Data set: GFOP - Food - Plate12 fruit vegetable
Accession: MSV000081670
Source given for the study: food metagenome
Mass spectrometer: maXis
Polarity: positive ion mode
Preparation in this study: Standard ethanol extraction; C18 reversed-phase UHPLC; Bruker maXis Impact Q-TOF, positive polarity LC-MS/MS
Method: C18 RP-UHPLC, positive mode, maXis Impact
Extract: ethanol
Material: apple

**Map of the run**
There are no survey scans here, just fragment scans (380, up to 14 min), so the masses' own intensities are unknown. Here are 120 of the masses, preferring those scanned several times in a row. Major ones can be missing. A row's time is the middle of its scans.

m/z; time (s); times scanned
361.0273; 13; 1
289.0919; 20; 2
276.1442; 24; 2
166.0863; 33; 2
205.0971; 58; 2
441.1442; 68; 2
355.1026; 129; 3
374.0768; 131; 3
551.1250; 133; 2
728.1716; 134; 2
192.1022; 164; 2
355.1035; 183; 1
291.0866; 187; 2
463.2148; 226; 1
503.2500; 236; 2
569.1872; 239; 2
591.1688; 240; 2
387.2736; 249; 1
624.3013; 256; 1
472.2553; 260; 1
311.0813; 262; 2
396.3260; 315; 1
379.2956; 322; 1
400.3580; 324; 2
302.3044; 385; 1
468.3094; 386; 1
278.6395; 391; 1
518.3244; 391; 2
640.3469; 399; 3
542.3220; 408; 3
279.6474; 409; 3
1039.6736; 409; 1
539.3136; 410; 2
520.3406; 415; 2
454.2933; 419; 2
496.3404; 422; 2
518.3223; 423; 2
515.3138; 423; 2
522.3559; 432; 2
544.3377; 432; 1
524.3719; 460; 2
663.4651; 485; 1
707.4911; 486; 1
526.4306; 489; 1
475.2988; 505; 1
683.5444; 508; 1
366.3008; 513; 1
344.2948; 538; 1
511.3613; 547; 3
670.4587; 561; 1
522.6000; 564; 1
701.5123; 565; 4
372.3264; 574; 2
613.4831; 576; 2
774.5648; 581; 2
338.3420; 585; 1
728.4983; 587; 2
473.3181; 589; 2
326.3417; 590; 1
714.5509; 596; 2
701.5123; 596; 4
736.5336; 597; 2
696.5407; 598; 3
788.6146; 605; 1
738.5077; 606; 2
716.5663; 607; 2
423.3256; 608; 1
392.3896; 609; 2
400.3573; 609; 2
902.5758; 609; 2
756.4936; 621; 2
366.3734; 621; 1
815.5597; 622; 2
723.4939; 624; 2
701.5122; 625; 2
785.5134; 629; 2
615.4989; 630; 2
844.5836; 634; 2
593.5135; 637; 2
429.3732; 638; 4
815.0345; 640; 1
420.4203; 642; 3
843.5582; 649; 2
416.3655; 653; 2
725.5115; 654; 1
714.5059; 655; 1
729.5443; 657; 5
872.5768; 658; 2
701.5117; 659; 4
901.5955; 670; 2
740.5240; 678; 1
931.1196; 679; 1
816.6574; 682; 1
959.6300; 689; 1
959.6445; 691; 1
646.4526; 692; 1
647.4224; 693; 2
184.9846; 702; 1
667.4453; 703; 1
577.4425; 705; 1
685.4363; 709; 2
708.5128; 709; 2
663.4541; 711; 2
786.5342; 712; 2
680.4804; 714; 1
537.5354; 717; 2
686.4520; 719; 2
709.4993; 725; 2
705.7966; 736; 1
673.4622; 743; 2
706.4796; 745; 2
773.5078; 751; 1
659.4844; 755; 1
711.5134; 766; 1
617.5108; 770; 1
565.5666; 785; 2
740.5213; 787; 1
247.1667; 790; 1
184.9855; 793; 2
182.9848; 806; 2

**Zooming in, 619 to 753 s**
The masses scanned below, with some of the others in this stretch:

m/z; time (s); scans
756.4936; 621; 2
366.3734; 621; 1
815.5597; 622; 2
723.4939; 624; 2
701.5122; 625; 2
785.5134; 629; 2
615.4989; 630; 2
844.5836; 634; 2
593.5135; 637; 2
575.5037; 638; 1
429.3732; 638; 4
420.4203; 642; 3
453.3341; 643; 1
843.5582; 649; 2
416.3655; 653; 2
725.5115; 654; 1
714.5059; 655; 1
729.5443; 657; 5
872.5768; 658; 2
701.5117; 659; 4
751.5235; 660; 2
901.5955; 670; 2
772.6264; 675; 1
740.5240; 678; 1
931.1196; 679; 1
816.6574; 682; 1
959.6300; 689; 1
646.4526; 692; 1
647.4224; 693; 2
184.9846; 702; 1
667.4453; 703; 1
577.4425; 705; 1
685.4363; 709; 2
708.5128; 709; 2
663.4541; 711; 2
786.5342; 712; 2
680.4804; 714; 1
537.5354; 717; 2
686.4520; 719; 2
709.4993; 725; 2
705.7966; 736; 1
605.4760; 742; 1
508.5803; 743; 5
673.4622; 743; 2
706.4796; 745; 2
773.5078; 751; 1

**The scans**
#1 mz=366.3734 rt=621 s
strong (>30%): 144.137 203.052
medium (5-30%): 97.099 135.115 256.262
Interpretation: Ion formula probably C24H48NO+. A better scan would help confirm this.

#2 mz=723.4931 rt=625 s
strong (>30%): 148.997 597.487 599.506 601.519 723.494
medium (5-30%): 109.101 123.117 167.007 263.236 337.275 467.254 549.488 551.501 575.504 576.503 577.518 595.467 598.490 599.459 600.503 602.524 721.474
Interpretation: Likely formula C41H71O8P ([M+H]+, ion C41H72O8P+). A better scan would help confirm this.
Annotated peaks: 109.101: C8H13+ | 123.117: C9H15+ | 263.236: C18H31O+ | 337.275: C21H37O3+ | 467.254: C25H40O6P+ | 549.488: C35H65O4+ | 551.501: C35H67O4+ | 575.504: C37H67O4+ | 577.518: C37H69O4+ | 599.459: C38H64O3P+ | 599.506: C39H67O4+ | 601.519: C39H69O4+ | 723.494: C41H72O8P+ precursor

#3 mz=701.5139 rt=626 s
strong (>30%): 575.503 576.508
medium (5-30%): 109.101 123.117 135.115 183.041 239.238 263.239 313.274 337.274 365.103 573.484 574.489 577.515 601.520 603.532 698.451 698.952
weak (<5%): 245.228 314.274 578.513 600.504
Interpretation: Tentatively 1-palmitoyl-2-linoleoyl-glycero-3-phosphoethanol, CCCCCC=CCC=CCCCCCCCC(=O)OC(COC(=O)CCCCCCCCCCCCCCC)COP(=O)(O)OCC or a related isomer (C39H73O8P, [M+H]+).
Annotated peaks: 109.101: C8H13+ | 123.117: C9H15+ | 183.041: C5H12O5P+ | 239.238: C16H31O+ | 313.274: C19H37O3+ | 337.274: C21H37O3+ | 575.503: C37H67O4+ | 601.520: C39H69O4+ | 603.532: C39H71O4+ loss of H3PO4

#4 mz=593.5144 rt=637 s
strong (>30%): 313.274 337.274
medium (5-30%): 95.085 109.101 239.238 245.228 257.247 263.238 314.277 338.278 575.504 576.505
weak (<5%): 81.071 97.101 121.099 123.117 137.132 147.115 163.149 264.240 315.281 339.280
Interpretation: Ion formula probably C37H69O5+.
Annotated peaks: 95.085: C7H11+ | 109.101: C8H13+ | 123.117: C9H15+ | 239.238: C16H31O+ | 257.247: C16H33O2+ | 263.238: C18H31O+ | 313.274: C19H37O3+ | 337.274: C21H37O3+ | 575.504: C37H67O4+ loss of H2O

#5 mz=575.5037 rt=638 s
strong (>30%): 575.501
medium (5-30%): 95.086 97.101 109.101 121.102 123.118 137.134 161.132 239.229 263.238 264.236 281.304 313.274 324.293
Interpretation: Likely formula C37H68O5 ([M+H-H2O]+, ion C37H67O4+).
Annotated peaks: 95.086: C7H11+ | 97.101: C7H13+ | 109.101: C8H13+ | 161.132: C12H17+ | 263.238: C18H31O+ | 313.274: C19H37O3+ | 575.501: C37H67O4+ precursor

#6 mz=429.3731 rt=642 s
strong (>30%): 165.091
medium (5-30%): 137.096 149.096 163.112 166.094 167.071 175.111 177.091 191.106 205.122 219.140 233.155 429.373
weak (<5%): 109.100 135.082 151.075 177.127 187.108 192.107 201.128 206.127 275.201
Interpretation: Likely formula C29H48O2 ([M+H]+, ion C29H49O2+). Class: Prenol lipids.
Annotated peaks: 137.096: C9H13O+ | 149.096: C10H13O+ | 163.112: C11H15O+ | 165.091: C10H13O2+ | 177.091: C11H13O2+ | 191.106: C12H15O2+ | 201.128: C14H17O+ | 205.122: C13H17O2+ | 429.373: C29H49O2+ precursor

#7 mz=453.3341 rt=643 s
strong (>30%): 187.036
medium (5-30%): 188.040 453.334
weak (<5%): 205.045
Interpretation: Ion formula probably C28H46NaO3+.
Annotated peaks: 187.036: C9H8NaO3+ | 453.334: C28H46NaO3+ precursor
Structure candidates for C28H46O3 [M+Na]+, most likely first: Cc1c(O)cc2c(c1C=O)OC(C)(CCCC(C)CCCC(C)CCCC(C)C)CC2 (11%) | Cc1cc(O)c(C=O)c2c1OC(C)(CCCC(C)CCCC(C)CCCC(C)C)CC2 (10%) | CC(=O)c1c(O)ccc2c1OC(C)(CCCC(C)CCCC(C)CCCC(C)C)CC2 (6%) | CC(=O)c1cc2c(cc1O)OC(C)(CCCC(C)CCCC(C)CCCC(C)C)CC2 (4%) | none of these (69%)

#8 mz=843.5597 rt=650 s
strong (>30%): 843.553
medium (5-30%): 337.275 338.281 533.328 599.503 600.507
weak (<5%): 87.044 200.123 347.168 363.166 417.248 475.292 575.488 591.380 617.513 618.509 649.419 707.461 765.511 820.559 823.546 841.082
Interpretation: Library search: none. No confident formula. Precursor loses C6H6 to 765.511. Fragments with one fitting formula: 87.044 C4H7O2+.

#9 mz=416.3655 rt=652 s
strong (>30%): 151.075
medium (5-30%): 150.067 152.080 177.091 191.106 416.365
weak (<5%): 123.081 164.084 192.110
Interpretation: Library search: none. Ranked ion formulas (unconfirmed): C24H51NO2P+ 0.08.

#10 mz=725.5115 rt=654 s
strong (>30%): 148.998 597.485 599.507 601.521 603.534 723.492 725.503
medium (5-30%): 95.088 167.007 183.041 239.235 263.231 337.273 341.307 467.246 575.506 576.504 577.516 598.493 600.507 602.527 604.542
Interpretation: Likely formula C39H75O8P ([M+Na]+, ion C39H75NaO8P+). Class: Glycerophospholipids.
Annotated peaks: 148.998: C2H7NaO4P+ | 167.007: C2H9NaO5P+ | 575.506: C37H67O4+ | 603.534: C37H72NaO4+ | 725.503: C39H75NaO8P+ precursor

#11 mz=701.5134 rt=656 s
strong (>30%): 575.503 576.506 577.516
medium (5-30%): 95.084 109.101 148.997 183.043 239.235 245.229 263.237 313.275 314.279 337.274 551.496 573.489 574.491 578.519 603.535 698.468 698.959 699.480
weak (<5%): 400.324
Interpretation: Tentatively CCCCCC=CCC=CCCCCCCCC(=O)OCC(COP(=O)(O)OCC)OC(=O)CCCCCCCCCCCCCCC or a related isomer (C39H73O8P, [M+H]+). Class: Glycerophospholipids.
Annotated peaks: 109.101: C8H13+ | 263.237: C18H31O+ | 313.275: C19H37O3+ | 337.274: C21H37O3+ | 573.489: C37H65O4+ | 575.503: C37H67O4+ | 603.535: C39H71O4+ loss of H3PO4

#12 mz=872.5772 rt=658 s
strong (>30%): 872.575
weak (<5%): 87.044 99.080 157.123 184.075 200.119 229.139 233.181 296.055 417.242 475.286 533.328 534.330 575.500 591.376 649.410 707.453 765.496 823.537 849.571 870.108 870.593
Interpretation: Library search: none. No confident formula. Fragments with one fitting formula: 157.123 C9H17O2+, 87.044 C4H7O2+.

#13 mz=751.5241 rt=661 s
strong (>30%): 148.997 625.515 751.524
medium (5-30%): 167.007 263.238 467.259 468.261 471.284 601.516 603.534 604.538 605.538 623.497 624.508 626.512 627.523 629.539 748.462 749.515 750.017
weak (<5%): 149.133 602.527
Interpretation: Likely formula C41H77O8P ([M+Na]+, ion C41H77NaO8P+). Class: Glycerophospholipids.
Annotated peaks: 148.997: C2H7NaO4P+ | 149.133: C11H17+ | 167.007: C2H9NaO5P+ | 471.284: C23H45NaO6P+ | 751.524: C41H77NaO8P+ precursor

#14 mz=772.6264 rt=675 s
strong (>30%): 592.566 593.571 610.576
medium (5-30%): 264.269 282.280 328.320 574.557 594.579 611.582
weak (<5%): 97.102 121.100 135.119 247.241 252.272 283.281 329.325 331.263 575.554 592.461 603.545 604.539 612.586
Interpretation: Likely formula C44H85NO9 ([M+H]+, ion C44H86NO9+). Class: Sphingolipids.
Annotated peaks: 264.269: C18H34N+ | 282.280: C18H36NO+ | 328.320: C20H42NO2+ | 574.557: C38H72NO2+ | 592.566: C38H74NO3+ | 594.579: C38H76NO3+ | 610.576: C38H76NO4+

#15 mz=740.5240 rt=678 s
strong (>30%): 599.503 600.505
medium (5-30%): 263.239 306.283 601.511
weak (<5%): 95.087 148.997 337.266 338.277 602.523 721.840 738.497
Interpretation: PE 36:4, C41H74NO8P, [M+H]+; phosphatidylethanolamine by its class-specific fragments. Sum composition; the individual chains are not resolved.
Annotated peaks: 599.503: C39H67O4+

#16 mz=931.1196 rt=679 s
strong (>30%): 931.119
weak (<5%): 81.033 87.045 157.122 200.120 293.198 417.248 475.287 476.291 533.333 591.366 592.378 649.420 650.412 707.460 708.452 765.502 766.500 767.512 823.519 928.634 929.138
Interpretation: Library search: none. No confident formula. Fragments with one fitting formula: 157.122 C9H17O2+, 87.045 C4H7O2+.

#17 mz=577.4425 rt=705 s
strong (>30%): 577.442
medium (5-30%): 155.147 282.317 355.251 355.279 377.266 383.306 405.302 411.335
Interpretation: Composition C33H62NaO6+; not identified further. A better scan would help confirm this.

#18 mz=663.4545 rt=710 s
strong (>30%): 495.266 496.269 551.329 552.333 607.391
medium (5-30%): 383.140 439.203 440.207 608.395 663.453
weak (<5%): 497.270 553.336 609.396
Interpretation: Neutral formula C42H63O4P ([M+H]+); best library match Tris(2,4-di-tert-butylphenyl)phosphate, SMILES CC(C)(C)c1ccc(OP(=O)(Oc2ccc(C(C)(C)C)cc2C(C)(C)C)Oc2ccc(C(C)(C)C)cc2C(C)(C)C)c(C(C)(C)C)c1.
Annotated peaks: 383.140: C22H24O4P+ | 439.203: C26H32O4P+ | 495.266: C30H40O4P+ | 551.329: C34H48O4P+ | 607.391: C38H56O4P+ loss of C4H8 | 663.453: C42H64O4P+ precursor

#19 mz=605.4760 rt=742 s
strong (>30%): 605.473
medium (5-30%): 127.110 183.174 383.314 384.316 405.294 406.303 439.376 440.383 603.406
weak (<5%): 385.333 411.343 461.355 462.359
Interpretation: Composition C35H66NaO6+; not identified further. A better scan would help confirm this.

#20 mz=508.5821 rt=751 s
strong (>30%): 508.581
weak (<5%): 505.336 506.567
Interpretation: Ion formula probably C35H74N+. A better scan would help confirm this.

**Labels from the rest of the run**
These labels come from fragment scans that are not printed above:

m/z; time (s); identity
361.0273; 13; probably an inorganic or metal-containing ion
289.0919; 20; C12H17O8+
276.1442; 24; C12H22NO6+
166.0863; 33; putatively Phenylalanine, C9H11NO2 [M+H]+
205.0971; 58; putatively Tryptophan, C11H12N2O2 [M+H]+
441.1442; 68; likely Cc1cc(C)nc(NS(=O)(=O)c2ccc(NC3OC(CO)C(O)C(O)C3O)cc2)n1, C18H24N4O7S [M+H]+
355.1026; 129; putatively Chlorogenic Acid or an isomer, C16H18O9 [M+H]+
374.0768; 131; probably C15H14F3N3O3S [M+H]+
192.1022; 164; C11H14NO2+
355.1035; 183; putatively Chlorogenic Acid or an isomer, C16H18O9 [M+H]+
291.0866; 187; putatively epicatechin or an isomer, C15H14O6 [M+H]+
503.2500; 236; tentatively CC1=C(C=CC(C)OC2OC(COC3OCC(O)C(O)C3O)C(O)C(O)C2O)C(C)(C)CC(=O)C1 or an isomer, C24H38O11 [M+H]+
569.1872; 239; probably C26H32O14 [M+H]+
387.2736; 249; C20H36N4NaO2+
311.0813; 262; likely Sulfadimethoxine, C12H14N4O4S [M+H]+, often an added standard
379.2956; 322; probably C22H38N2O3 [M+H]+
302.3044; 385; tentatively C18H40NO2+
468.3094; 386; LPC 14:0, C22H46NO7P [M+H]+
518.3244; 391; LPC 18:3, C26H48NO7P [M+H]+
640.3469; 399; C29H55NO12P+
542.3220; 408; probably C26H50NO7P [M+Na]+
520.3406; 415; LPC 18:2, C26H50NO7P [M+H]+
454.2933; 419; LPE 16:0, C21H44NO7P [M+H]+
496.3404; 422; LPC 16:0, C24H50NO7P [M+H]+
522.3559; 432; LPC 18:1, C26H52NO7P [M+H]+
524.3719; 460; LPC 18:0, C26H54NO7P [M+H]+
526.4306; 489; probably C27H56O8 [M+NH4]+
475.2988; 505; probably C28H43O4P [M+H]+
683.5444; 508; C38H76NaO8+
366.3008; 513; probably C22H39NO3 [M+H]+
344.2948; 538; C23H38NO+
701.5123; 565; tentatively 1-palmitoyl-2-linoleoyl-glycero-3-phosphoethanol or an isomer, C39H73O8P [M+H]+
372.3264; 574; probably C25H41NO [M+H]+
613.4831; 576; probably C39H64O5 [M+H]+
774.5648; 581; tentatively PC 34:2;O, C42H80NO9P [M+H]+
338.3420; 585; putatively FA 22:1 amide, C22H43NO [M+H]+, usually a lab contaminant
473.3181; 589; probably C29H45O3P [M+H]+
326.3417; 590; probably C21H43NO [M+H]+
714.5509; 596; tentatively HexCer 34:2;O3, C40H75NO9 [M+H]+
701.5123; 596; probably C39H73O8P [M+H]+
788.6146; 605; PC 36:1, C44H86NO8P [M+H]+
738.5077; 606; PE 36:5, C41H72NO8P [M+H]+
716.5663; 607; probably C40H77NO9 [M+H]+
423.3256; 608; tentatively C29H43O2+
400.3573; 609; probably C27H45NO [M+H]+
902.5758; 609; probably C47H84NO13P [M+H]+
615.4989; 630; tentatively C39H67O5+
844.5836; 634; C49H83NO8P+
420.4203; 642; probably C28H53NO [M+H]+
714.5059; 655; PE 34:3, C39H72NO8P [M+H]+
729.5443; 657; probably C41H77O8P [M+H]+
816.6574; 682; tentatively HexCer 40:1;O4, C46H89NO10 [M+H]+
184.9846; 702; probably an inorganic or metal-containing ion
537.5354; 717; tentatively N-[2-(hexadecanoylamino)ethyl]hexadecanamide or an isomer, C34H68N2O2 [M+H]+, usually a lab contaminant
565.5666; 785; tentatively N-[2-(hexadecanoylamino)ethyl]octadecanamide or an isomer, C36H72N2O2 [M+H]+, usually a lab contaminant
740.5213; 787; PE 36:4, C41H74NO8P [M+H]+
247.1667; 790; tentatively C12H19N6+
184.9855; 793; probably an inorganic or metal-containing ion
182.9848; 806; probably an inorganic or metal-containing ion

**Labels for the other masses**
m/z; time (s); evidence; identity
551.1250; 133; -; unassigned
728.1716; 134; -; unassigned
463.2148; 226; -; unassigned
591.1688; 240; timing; probably [M+Na]+ of the molecule that gives 569.1872 (C26H32O14)
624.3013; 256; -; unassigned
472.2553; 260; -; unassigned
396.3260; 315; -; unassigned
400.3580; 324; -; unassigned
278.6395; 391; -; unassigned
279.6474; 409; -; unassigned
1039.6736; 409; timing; probably [2M+H]+ of the molecule that gives 542.3220 (C26H50NO7P)
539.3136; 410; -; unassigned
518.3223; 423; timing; probably [M+Na]+ of the molecule that gives 496.3404 (LPC 16:0)
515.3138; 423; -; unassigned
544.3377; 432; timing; probably [M+Na]+ of the molecule that gives 522.3559 (LPC 18:1)
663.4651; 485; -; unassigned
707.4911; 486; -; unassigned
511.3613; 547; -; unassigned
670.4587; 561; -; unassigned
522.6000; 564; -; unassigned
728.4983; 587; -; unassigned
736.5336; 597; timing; probably [M+Na]+ of the molecule that gives 714.5509 (tentatively HexCer 34:2;O3)
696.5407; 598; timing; probably [M+H-H2O]+ of the molecule that gives 714.5509 (tentatively HexCer 34:2;O3)
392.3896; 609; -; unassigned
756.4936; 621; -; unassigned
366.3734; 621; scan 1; tentatively C24H48NO+
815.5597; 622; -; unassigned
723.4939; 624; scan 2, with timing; probably C41H71O8P [M+H]+, though it may just be [M+Na]+ of the molecule that gives 701.5122 (C39H73O8P)
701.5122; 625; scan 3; tentatively 1-palmitoyl-2-linoleoyl-glycero-3-phosphoethanol or an isomer, C39H73O8P [M+H]+
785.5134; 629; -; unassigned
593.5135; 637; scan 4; tentatively C37H69O5+
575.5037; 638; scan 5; probably C37H68O5 [M+H-H2O]+
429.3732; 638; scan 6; probably C29H48O2 [M+H]+
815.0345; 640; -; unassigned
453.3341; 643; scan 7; tentatively C28H46NaO3+
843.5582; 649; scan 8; unassigned
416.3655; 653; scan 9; unassigned
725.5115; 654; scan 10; probably C39H75O8P [M+Na]+
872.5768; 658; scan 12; unassigned
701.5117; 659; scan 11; tentatively CCCCCC=CCC=CCCCCCCCC(=O)OCC(COP(=O)(O)OCC)OC(=O)CCCCCCCCCCCCCCC or an isomer, C39H73O8P [M+H]+
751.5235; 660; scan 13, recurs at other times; probably C41H77O8P [M+Na]+ (perhaps background, or a peak's tail)
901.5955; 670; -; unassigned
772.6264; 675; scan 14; probably C44H85NO9 [M+H]+
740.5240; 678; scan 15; PE 36:4, C41H74NO8P [M+H]+
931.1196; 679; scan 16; unassigned
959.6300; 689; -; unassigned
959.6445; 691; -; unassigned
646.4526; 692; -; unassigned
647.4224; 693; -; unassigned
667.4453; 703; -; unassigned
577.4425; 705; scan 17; probably C33H62NaO6+
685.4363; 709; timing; probably [M+Na]+ of the molecule that gives 663.4541 (putatively Tris(2,4-di-tert-butylphenyl)phosphate), usually a lab contaminant
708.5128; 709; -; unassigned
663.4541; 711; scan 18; putatively Tris(2,4-di-tert-butylphenyl)phosphate, C42H63O4P [M+H]+, usually a lab contaminant
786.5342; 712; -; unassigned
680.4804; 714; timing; probably [M+NH4]+ of the molecule that gives 663.4541 (putatively Tris(2,4-di-tert-butylphenyl)phosphate), usually a lab contaminant
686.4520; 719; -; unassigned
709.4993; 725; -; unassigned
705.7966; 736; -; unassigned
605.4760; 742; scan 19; probably C35H66NaO6+
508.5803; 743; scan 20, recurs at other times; tentatively C35H74N+ (perhaps background, or a peak's tail)
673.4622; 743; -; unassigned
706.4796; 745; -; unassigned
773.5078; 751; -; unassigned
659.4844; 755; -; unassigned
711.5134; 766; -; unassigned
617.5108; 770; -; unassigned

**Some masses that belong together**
- At 239 s, 2 masses probably come from one molecule, C26H32O14: 569.1872 [M+H]+ and 591.1688 [M+Na]+.
- At 408 s, 2 masses probably come from one molecule, C26H50NO7P: 542.3220 [M+Na]+ and 1039.6736 [2M+H]+.
- At 422 s, 2 masses probably come from one molecule, LPC 16:0 (C24H50NO7P): 496.3404 [M+H]+ and 518.3223 [M+Na]+.
- At 432 s, 2 masses probably come from one molecule, LPC 18:1 (C26H52NO7P): 522.3559 [M+H]+ and 544.3377 [M+Na]+.
- At 596 s, 3 masses probably come from one molecule, tentatively HexCer 34:2;O3 (C40H75NO9): 714.5509 [M+H]+, 736.5336 [M+Na]+ and 696.5407 [M+H-H2O]+.
- At 711 s, 3 masses probably come from one molecule, putatively Tris(2,4-di-tert-butylphenyl)phosphate (C42H63O4P), usually a lab contaminant: 663.4541 [M+H]+, 685.4363 [M+Na]+ and 680.4804 [M+NH4]+.